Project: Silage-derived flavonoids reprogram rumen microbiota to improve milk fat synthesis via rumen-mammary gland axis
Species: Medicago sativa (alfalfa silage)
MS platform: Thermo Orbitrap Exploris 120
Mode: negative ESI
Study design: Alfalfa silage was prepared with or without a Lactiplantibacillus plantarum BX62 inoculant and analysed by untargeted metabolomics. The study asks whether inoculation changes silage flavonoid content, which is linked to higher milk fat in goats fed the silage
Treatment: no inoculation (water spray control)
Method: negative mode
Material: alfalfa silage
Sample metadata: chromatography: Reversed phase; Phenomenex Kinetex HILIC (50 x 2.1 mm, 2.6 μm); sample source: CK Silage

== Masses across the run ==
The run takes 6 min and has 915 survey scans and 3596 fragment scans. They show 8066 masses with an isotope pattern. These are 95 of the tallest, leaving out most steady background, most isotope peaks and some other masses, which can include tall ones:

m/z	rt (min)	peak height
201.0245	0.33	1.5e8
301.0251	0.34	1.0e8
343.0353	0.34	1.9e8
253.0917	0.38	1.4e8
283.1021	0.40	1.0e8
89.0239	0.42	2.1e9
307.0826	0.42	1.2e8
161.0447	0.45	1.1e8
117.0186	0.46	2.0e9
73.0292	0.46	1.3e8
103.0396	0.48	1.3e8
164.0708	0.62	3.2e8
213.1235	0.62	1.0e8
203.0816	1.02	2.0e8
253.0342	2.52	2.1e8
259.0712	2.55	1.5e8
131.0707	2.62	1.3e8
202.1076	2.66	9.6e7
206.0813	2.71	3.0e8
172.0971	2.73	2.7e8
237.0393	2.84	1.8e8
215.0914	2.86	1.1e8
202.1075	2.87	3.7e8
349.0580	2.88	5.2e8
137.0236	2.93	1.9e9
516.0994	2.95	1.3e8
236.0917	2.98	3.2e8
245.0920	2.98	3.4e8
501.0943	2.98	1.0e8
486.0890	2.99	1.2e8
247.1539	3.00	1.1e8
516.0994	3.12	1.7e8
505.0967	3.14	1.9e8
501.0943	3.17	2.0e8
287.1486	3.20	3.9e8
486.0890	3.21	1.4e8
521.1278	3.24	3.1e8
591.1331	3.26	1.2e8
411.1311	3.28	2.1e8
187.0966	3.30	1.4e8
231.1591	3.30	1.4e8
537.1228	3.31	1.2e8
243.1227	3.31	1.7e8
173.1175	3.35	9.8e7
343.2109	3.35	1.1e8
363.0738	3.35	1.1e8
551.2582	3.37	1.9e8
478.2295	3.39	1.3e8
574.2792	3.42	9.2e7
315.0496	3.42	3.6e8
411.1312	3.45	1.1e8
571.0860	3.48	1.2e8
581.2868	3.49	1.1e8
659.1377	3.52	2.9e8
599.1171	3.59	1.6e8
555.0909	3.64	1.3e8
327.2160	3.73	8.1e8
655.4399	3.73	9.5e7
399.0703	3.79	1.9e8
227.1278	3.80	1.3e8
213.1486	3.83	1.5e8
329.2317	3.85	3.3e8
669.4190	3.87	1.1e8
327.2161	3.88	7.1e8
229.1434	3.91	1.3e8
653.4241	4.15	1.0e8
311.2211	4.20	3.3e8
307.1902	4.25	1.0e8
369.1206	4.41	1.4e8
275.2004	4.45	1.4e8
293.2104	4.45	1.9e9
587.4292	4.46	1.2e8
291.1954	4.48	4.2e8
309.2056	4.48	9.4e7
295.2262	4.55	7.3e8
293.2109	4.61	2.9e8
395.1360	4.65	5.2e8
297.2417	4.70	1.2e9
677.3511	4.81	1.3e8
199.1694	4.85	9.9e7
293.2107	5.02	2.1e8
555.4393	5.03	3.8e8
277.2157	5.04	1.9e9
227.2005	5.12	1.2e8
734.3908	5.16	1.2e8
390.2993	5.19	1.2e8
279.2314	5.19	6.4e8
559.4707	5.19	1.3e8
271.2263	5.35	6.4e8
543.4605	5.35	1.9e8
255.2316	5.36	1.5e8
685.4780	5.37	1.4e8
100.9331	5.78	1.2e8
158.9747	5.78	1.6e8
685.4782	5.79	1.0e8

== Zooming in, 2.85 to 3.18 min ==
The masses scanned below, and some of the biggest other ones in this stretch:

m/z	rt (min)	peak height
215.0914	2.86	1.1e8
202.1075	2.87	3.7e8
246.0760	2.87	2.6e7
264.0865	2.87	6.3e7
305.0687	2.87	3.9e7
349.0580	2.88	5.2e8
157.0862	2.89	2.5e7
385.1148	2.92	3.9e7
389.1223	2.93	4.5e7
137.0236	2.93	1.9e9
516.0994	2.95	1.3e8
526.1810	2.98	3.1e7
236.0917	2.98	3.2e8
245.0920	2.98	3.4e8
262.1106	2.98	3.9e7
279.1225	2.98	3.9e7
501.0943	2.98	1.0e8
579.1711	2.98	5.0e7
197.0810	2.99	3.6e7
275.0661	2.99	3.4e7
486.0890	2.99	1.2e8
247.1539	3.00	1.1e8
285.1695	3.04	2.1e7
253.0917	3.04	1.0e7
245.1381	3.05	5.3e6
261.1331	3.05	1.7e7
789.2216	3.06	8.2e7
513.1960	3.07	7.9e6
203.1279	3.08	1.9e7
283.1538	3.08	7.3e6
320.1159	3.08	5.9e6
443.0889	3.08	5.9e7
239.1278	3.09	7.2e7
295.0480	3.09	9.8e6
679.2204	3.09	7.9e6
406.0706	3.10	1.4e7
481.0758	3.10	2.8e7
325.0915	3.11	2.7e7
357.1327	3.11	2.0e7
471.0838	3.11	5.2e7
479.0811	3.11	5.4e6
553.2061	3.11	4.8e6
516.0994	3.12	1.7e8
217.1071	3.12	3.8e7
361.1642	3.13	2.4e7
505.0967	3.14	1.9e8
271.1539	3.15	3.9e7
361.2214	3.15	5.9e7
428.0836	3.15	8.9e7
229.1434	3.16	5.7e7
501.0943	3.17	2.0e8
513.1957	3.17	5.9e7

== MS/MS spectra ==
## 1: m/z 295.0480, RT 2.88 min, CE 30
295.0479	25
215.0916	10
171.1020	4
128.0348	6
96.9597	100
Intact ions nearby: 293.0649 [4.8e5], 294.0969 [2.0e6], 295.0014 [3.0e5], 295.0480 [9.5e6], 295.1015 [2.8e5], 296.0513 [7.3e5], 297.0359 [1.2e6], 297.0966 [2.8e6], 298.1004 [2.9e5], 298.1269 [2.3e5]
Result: Likely formula C10H16O8S ([M-H]-, ion C10H15O8S-). (p = 0.99).
Peak formulas, by exact mass:
- m/z 96.9597 HO4S- loss of C10H14O4
- m/z 171.1020 C9H15O3- loss of CO5S
- m/z 215.0916 C10H15O5- loss of SO3
- m/z 295.0479 C10H15O8S- (precursor)

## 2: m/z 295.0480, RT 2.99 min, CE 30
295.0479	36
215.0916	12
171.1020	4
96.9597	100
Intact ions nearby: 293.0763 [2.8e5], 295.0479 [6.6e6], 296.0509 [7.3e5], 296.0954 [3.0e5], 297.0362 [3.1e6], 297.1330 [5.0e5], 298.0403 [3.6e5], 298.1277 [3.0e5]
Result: Likely formula C10H16O8S ([M-H]-, ion C10H15O8S-). (p = 0.99).
Peak formulas, by exact mass:
- m/z 96.9597 HO4S- loss of C10H14O4
- m/z 171.1020 C9H15O3- loss of CO5S
- m/z 215.0916 C10H15O5- loss of SO3
- m/z 295.0479 C10H15O8S- (precursor)

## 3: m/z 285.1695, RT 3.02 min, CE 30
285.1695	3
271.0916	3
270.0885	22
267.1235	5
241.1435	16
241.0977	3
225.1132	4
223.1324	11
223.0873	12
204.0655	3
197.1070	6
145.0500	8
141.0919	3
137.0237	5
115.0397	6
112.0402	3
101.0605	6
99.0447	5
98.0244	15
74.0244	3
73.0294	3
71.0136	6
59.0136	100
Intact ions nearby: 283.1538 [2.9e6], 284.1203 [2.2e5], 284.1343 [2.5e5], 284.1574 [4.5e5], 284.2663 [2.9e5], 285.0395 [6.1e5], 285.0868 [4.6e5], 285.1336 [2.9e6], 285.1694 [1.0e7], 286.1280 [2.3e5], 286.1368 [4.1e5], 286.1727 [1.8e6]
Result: Formula candidates: C15H25O5- 0.82. The first would be C15H26O5 as [M-H]-. Under C15H25O5-: peaks explained: 241.1435 C13H21O4-, 225.1132 C12H17O4-, 223.1324 C13H19O3-, 145.0500 C6H9O4-, 137.0237 C7H5O3-, 115.0397 C5H7O3-, 101.0605 C5H9O2-, 99.0447 C5H7O2-, 71.0136 C3H3O2-, 59.0136 C2H3O2-. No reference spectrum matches.

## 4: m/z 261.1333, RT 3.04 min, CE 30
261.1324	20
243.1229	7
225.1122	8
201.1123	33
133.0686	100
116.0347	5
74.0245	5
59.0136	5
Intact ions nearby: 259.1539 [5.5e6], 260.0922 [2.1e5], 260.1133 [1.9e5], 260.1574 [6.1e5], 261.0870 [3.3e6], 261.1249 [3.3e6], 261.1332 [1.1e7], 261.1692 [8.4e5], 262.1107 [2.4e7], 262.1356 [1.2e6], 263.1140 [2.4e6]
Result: The ion is C12H21O6-. Some main peaks are unassigned, so the spectrum may be mixed.

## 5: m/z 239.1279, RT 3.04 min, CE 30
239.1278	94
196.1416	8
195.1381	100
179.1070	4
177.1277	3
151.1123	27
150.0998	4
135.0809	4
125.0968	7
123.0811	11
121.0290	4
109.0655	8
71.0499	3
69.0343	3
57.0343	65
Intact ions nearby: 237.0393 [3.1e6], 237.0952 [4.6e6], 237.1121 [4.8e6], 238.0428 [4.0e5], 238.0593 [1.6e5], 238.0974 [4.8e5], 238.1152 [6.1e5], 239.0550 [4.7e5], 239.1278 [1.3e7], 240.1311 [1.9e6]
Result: Likely formula C13H20O4 ([M-H]-, ion C13H19O4-). (p = 1.00).
Peak formulas, by exact mass:
- m/z 57.0343 C3H5O- loss of C10H14O3
- m/z 109.0655 C7H9O- loss of C6H10O3
- m/z 121.0290 C7H5O2- loss of C6H14O2
- m/z 123.0811 C8H11O- loss of C5H8O3
- m/z 125.0968 C8H13O- loss of C5H6O3
- m/z 151.1123 C10H15O- loss of C3H4O3
- m/z 195.1381 C12H19O2- loss of CO2
- m/z 239.1278 C13H19O4- (precursor)

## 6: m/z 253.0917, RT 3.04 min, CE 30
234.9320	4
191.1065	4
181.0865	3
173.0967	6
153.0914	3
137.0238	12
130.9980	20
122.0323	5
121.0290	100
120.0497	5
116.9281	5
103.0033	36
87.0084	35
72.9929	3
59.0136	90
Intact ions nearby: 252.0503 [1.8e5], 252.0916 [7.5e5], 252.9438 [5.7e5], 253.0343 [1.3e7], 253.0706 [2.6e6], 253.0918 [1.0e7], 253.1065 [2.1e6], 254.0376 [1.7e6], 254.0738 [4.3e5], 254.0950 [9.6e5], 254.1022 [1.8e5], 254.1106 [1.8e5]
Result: The ion is C9H17O8-. (p = 0.99).
Ranked candidates for C7H14O6 [M+CH3COO]-:
- Quebrachitol, COC1C(O)C(O)C(O)C(O)C1O, p=0.10
- Methyl beta-galactoside, COC1OC(CO)C(O)C(O)C1O, p=0.04
- not listed, p=0.86
Peak formulas, by exact mass:
- m/z 59.0136 C2H3O2- loss of C7H14O6
- m/z 87.0084 C3H3O3- loss of C6H14O5
- m/z 103.0033 C3H3O4- loss of C6H14O4
- m/z 121.0290 C7H5O2-
- m/z 130.9980 C4H3O5-
- m/z 137.0238 C7H5O3-

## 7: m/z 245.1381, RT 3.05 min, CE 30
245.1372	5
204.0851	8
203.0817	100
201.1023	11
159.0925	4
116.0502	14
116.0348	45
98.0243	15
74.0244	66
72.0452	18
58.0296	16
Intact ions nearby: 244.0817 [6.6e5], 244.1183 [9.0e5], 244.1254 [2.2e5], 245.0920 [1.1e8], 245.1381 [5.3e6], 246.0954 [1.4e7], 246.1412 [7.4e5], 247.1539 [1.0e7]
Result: Tentative composition C12H21O5-. This ion alone may not settle the call. Some main peaks are unassigned, so the spectrum may be mixed. The spectrum may be mixed.

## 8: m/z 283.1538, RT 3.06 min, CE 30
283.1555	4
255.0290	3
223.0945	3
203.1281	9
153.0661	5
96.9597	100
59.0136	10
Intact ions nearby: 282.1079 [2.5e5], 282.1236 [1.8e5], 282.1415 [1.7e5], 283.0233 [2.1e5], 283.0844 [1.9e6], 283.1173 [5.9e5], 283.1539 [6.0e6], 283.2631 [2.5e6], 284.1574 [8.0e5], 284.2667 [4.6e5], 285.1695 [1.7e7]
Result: The ion is C15H23O5-. This scan alone may not settle the call.

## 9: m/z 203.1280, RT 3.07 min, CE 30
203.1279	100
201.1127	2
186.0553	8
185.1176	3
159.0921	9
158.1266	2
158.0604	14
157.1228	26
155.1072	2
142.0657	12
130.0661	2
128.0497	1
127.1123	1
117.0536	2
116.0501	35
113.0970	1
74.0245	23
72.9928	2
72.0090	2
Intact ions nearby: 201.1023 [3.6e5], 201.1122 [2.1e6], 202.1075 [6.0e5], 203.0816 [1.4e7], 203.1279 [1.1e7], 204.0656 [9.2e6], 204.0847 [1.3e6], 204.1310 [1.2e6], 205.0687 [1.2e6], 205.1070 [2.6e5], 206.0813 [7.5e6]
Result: The ion is C10H19O4-. The spectrum may be mixed.

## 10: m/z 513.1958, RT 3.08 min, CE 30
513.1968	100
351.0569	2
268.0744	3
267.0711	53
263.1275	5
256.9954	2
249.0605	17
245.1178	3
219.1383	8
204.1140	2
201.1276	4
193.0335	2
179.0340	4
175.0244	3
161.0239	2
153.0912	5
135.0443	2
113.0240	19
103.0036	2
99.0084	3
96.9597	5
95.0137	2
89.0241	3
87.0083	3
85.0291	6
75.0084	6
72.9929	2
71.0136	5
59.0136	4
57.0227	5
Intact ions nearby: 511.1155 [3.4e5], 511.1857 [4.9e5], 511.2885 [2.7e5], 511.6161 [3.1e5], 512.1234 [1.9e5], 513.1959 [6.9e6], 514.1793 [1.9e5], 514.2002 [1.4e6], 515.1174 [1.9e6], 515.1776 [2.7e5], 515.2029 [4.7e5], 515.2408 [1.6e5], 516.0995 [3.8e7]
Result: Likely formula C24H34O12 ([M-H]-, ion C24H33O12-). (p = 0.99).
Ranked candidates for C24H34O12 [M-H]-:
- CC(C=CC1(O)C(C)=CC(=O)CC1(C)C)=CC(=O)OCC(O)COC1OC(C(=O)O)C(O)C(O)C1O (in silico), p=0.07
- CC(C=CC1(O)C(C)=CC(=O)CC1(C)C)=CC(=O)OCC(CO)OC1OC(C(=O)O)C(O)C(O)C1O (in silico), p=0.05
- not listed, p=0.88
Peak formulas, by exact mass:
- m/z 59.0136 C2H3O2-
- m/z 71.0136 C3H3O2-
- m/z 75.0084 C2H3O3-
- m/z 85.0291 C4H5O2-
- m/z 87.0083 C3H3O3-
- m/z 89.0241 C3H5O3-
- m/z 99.0084 C4H3O3-
- m/z 103.0036 C3H3O4-
- m/z 113.0240 C5H5O3-
- m/z 153.0912 C9H13O2-
- m/z 175.0244 C6H7O6-
- m/z 179.0340 C9H7O4-
- m/z 201.1276 C14H17O-
- m/z 219.1383 C14H19O2-
- m/z 245.1178 C15H17O3-
- m/z 249.0605 C9H13O8-
- m/z 263.1275 C15H19O4-
- m/z 267.0711 C9H15O9-
- m/z 513.1968 C24H33O12- (precursor)

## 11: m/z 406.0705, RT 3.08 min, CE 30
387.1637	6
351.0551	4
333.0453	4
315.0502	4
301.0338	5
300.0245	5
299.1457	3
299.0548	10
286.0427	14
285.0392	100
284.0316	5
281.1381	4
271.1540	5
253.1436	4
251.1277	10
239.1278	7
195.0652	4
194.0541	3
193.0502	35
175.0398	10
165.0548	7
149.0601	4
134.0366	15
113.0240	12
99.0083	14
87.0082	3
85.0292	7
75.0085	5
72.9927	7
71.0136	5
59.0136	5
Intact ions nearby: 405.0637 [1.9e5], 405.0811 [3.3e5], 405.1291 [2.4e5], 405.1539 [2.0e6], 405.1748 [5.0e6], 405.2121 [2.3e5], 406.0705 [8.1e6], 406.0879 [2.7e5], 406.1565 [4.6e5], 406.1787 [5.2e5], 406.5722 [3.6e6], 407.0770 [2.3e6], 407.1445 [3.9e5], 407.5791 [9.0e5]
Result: Reads as multiply charged ion. This ion alone may not settle the call. (p = 0.90)

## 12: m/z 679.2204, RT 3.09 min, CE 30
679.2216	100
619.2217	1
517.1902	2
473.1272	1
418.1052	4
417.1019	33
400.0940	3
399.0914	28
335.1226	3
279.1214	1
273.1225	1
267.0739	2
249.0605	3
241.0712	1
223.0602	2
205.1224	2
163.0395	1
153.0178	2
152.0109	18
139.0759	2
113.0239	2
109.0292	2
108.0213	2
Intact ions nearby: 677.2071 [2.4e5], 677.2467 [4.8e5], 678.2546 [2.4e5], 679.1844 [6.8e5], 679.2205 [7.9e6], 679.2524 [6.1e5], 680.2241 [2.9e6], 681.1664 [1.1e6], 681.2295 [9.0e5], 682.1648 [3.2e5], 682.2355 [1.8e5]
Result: Low-mass fragments fit 139.0759 C8H11O2-, 113.0239 C5H5O3-, 109.0292 C6H5O2-. No formula scored well. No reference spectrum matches.

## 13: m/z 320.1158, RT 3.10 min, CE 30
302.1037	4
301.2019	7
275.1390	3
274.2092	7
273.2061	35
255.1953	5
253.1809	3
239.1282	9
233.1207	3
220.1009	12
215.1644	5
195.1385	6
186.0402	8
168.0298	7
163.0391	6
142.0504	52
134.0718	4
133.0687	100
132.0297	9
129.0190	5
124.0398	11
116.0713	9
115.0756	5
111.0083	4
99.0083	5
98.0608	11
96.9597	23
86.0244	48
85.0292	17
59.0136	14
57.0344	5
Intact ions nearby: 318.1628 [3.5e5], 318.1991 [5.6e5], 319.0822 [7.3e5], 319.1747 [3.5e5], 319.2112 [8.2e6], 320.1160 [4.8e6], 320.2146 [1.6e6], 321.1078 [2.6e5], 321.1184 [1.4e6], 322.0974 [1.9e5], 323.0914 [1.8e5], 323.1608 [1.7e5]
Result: Formula only (level 4): C13H23NO6S, [M-H]-.
Peak formulas, by exact mass:
- m/z 57.0344 C3H5O-
- m/z 59.0136 C2H3O2-
- m/z 85.0292 C4H5O2-
- m/z 86.0244 C3H4NO2-
- m/z 96.9597 HO4S-
- m/z 98.0608 C5H8NO-
- m/z 99.0083 C4H3O3-
- m/z 115.0756 C6H11O2-
- m/z 116.0713 C5H10NO2-
- m/z 124.0398 C6H6NO2- loss of C7H16O4S
- m/z 129.0190 C5H5O4- loss of C8H17NO2S
- m/z 132.0297 C4H6NO4- loss of C9H16O2S
- m/z 133.0687 C6H13OS- loss of C7H9NO5
- m/z 142.0504 C6H8NO3- loss of C7H14O3S
- m/z 163.0391 C9H7O3-
- m/z 168.0298 C7H6NO4-
- m/z 186.0402 C7H8NO5- loss of C6H14OS
- m/z 195.1385 C12H19O2- loss of CH3NO4S
- m/z 220.1009 C9H18NO3S- loss of C4H4O3
- m/z 239.1282 C13H19O4- loss of H3NO2S

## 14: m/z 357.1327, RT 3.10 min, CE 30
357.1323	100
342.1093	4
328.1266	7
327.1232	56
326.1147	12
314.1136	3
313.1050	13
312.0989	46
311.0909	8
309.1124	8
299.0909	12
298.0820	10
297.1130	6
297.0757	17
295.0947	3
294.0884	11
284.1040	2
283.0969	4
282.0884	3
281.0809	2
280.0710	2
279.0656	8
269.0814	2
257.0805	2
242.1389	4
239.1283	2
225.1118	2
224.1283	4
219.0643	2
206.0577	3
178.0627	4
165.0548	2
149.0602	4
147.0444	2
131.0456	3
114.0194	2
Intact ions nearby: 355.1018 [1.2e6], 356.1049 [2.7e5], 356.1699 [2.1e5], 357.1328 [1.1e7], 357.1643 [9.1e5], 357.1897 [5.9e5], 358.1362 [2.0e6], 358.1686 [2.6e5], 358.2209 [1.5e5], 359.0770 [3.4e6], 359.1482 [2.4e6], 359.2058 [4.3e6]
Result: The ion is C20H21O6-. (p = 1.00).
Peak formulas, by exact mass:
- m/z 149.0602 C9H9O2-
- m/z 165.0548 C9H9O3- loss of C11H12O3
- m/z 269.0814 C16H13O4- loss of C4H8O2
- m/z 279.0656 C17H11O4-
- m/z 283.0969 C17H15O4- loss of C3H6O2
- m/z 294.0884 C18H14O4-•
- m/z 297.0757 C17H13O5- loss of C3H8O
- m/z 297.1130 C18H17O4- loss of C2H4O2
- m/z 299.0909 C17H15O5- loss of C3H6O
- m/z 309.1124 C19H17O4- loss of CH4O2
- m/z 311.0909 C18H15O5- loss of C2H6O
- m/z 312.0989 C18H16O5-•
- m/z 326.1147 C19H18O5-•
- m/z 327.1232 C19H19O5- loss of CH2O
- m/z 357.1323 C20H21O6- (precursor)

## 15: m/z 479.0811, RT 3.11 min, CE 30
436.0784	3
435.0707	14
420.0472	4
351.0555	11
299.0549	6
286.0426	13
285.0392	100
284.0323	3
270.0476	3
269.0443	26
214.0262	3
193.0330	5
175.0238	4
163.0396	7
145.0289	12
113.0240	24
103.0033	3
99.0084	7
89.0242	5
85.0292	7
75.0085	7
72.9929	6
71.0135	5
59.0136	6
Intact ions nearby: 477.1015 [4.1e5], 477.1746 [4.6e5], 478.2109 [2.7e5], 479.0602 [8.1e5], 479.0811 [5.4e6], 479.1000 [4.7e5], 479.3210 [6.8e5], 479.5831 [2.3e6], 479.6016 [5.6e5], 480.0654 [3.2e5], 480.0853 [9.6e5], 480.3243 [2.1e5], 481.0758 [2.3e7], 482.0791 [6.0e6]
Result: Tentative composition C21H19O13-. (p = 0.78).
Peak formulas, by exact mass:
- m/z 59.0136 C2H3O2-
- m/z 71.0135 C3H3O2-
- m/z 72.9929 C2HO3-
- m/z 75.0085 C2H3O3-
- m/z 85.0292 C4H5O2-
- m/z 89.0242 C3H5O3-
- m/z 99.0084 C4H3O3-
- m/z 113.0240 C5H5O3-
- m/z 145.0289 C9H5O2-
- m/z 163.0396 C9H7O3-
- m/z 269.0443 C15H9O5-
- m/z 285.0392 C15H9O6- loss of C6H10O7
- m/z 299.0549 C16H11O6- loss of C5H8O7

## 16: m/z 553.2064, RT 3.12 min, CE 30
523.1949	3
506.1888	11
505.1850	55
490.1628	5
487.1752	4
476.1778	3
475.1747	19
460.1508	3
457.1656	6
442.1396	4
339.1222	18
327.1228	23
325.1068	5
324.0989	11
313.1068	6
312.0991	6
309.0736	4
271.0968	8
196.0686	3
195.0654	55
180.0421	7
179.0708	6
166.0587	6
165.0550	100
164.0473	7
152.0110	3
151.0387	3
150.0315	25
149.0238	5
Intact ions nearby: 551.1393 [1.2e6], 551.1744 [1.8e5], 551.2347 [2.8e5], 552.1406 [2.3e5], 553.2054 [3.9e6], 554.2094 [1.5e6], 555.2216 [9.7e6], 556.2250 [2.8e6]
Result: Likely formula C30H34O10 ([M-H]-, ion C30H33O10-). (p = 0.99).
Ranked candidates for C30H34O10 [M-H]-:
- COc1cc(C(O)C(CO)Oc2ccc(C3Oc4c(OC)cc(C=CCO)cc4C3CO)cc2OC)ccc1O, p=0.38
- COc1cc(CC2(O)COC(c3cc4c(c(OC)c3)OC(CO)(c3ccc(O)c(OC)c3)C4)C2CO)ccc1O, p=0.04
- Lappaol E, COc1cc(CC2C(=O)OCC2Cc2ccc(OC(CO)C(O)c3ccc(O)c(OC)c3)c(OC)c2)ccc1O, p=0.04
- not listed, p=0.54
Peak formulas, by exact mass:
- m/z 149.0238 C8H5O3-
- m/z 150.0315 C8H6O3-•
- m/z 165.0550 C9H9O3-
- m/z 179.0708 C10H11O3-
- m/z 195.0654 C10H11O4-
- m/z 271.0968 C16H15O4-
- m/z 313.1068 C18H17O5-
- m/z 324.0989 C19H16O5-•
- m/z 325.1068 C19H17O5-
- m/z 327.1228 C19H19O5-
- m/z 339.1222 C20H19O5-
- m/z 475.1747 C28H27O7- loss of C2H6O3
- m/z 487.1752 C29H27O7-
- m/z 505.1850 C29H29O8- loss of CH4O2

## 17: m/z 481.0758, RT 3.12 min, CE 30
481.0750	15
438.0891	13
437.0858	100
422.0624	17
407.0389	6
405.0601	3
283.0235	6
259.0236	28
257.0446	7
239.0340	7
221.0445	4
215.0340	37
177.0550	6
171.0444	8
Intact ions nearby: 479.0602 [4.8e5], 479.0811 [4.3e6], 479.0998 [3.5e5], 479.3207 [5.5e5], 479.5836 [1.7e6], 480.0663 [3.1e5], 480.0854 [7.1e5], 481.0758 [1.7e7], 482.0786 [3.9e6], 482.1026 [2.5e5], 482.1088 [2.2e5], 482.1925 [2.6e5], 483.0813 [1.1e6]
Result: Likely formula C24H18O11 ([M-H]-, ion C24H17O11-). (p = 0.99).
Peak formulas, by exact mass:
- m/z 171.0444 C11H7O2-
- m/z 177.0550 C10H9O3-
- m/z 215.0340 C12H7O4-
- m/z 221.0445 C11H9O5-
- m/z 257.0446 C14H9O5-
- m/z 259.0236 C13H7O6-
- m/z 407.0389 C21H11O9- loss of C3H6O2
- m/z 422.0624 C22H14O9-•
- m/z 437.0858 C23H17O9- loss of CO2
- m/z 481.0750 C24H17O11- (precursor)

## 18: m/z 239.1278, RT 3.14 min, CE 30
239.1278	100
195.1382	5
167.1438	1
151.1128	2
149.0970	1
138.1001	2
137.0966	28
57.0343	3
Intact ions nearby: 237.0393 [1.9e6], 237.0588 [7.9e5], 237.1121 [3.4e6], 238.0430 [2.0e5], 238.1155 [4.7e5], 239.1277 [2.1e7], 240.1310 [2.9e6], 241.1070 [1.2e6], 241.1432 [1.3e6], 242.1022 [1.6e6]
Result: The ion is C13H19O4-. (p = 1.00).
Peak formulas, by exact mass:
- m/z 57.0343 C3H5O- loss of C10H14O3
- m/z 137.0966 C9H13O- loss of C4H6O3
- m/z 149.0970 C10H13O- loss of C3H6O3
- m/z 151.1128 C10H15O- loss of C3H4O3
- m/z 195.1382 C12H19O2- loss of CO2
- m/z 239.1278 C13H19O4- (precursor)

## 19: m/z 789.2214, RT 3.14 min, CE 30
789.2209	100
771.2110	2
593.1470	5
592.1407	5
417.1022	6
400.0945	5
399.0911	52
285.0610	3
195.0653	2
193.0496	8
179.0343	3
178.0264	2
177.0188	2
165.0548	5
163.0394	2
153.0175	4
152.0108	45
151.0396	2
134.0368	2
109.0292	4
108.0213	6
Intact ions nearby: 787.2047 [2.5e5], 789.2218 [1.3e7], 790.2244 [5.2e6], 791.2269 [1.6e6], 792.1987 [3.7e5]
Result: Likely formula C37H42O19 ([M-H]-, ion C37H41O19-). (p = 0.98). Likely class: Lignan glycosides.
Ranked candidates for C37H42O19 [M-H]-:
- COc1cc(C(O)C(CO)Oc2ccc(C=CC(=O)OCC3(O)COC(OC4C(Oc5ccc(O)c(C(=O)O)c5)OCC(O)C4O)C3O)cc2OC)ccc1O, p=0.47
- COc1cc(C(O)C(CO)Oc2ccc(C=CC(=O)OCC3(O)COC(OC4C(Oc5ccc(C(=O)O)c(O)c5)OCC(O)C4O)C3O)cc2OC)ccc1O, p=0.04
- not listed, p=0.49
Peak formulas, by exact mass:
- m/z 108.0213 C6H4O2-•
- m/z 109.0292 C6H5O2-
- m/z 151.0396 C8H7O3-
- m/z 152.0108 C7H4O4-•
- m/z 165.0548 C9H9O3-
- m/z 179.0343 C9H7O4-
- m/z 193.0496 C10H9O4-
- m/z 195.0653 C10H11O4-
- m/z 285.0610 C12H13O8-
- m/z 399.0911 C17H19O11-
- m/z 417.1022 C17H21O12-
- m/z 593.1470 C27H29O15- loss of C10H12O4
- m/z 771.2110 C37H39O18- loss of H2O
- m/z 789.2209 C37H41O19- (precursor)

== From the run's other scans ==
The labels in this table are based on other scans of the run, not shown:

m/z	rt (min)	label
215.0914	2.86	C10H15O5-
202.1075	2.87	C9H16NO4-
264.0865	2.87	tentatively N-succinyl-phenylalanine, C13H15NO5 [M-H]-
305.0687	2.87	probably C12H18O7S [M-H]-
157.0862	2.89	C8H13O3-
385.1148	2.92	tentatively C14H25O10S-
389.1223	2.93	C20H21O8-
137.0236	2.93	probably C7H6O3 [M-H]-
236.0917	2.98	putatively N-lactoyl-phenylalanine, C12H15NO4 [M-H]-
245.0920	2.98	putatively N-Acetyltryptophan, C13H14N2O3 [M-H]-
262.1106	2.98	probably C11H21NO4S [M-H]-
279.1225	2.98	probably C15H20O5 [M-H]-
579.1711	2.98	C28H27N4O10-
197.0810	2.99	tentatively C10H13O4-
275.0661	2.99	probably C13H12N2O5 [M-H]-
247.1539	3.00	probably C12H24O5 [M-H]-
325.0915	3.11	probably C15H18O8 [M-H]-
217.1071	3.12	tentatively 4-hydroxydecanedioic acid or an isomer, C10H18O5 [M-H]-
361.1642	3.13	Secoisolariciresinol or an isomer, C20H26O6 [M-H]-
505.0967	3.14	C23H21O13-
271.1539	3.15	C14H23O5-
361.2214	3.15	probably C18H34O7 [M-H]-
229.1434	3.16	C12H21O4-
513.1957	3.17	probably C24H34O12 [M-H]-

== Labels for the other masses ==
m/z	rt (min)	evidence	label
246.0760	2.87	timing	probably [M-H-H2O]- of the molecule that gives 264.0865 (tentatively N-succinyl-phenylalanine)
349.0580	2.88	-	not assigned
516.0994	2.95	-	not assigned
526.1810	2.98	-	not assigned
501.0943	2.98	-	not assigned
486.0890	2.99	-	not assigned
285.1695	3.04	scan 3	not assigned
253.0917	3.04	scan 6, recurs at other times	C9H17O8- (perhaps background, or a peak's tail)
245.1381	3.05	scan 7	tentatively C12H21O5- (the spectrum may be mixed)
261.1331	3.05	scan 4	probably C12H21O6- (the spectrum may be mixed)
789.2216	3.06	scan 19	probably C37H42O19 [M-H]-
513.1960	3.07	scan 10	probably C24H34O12 [M-H]-
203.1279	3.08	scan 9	probably C10H19O4- (the spectrum may be mixed)
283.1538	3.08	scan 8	probably C15H23O5-
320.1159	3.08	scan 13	probably C13H23NO6S [M-H]-
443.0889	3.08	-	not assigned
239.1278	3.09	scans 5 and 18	probably C13H20O4 [M-H]-
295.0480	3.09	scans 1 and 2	probably C10H16O8S [M-H]-
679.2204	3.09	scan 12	not assigned
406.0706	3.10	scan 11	probably a multiply charged ion
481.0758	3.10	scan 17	probably C24H18O11 [M-H]-
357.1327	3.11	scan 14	C20H21O6-
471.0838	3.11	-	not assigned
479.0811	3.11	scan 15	tentatively C21H19O13-
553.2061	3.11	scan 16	probably C30H34O10 [M-H]-
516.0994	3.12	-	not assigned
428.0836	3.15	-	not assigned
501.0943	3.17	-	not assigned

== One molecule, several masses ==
- At 2.87 min, 2 masses probably come from one molecule, tentatively N-succinyl-phenylalanine (C13H15NO5): 264.0865 [M-H]- and 246.0760 [M-H-H2O]-.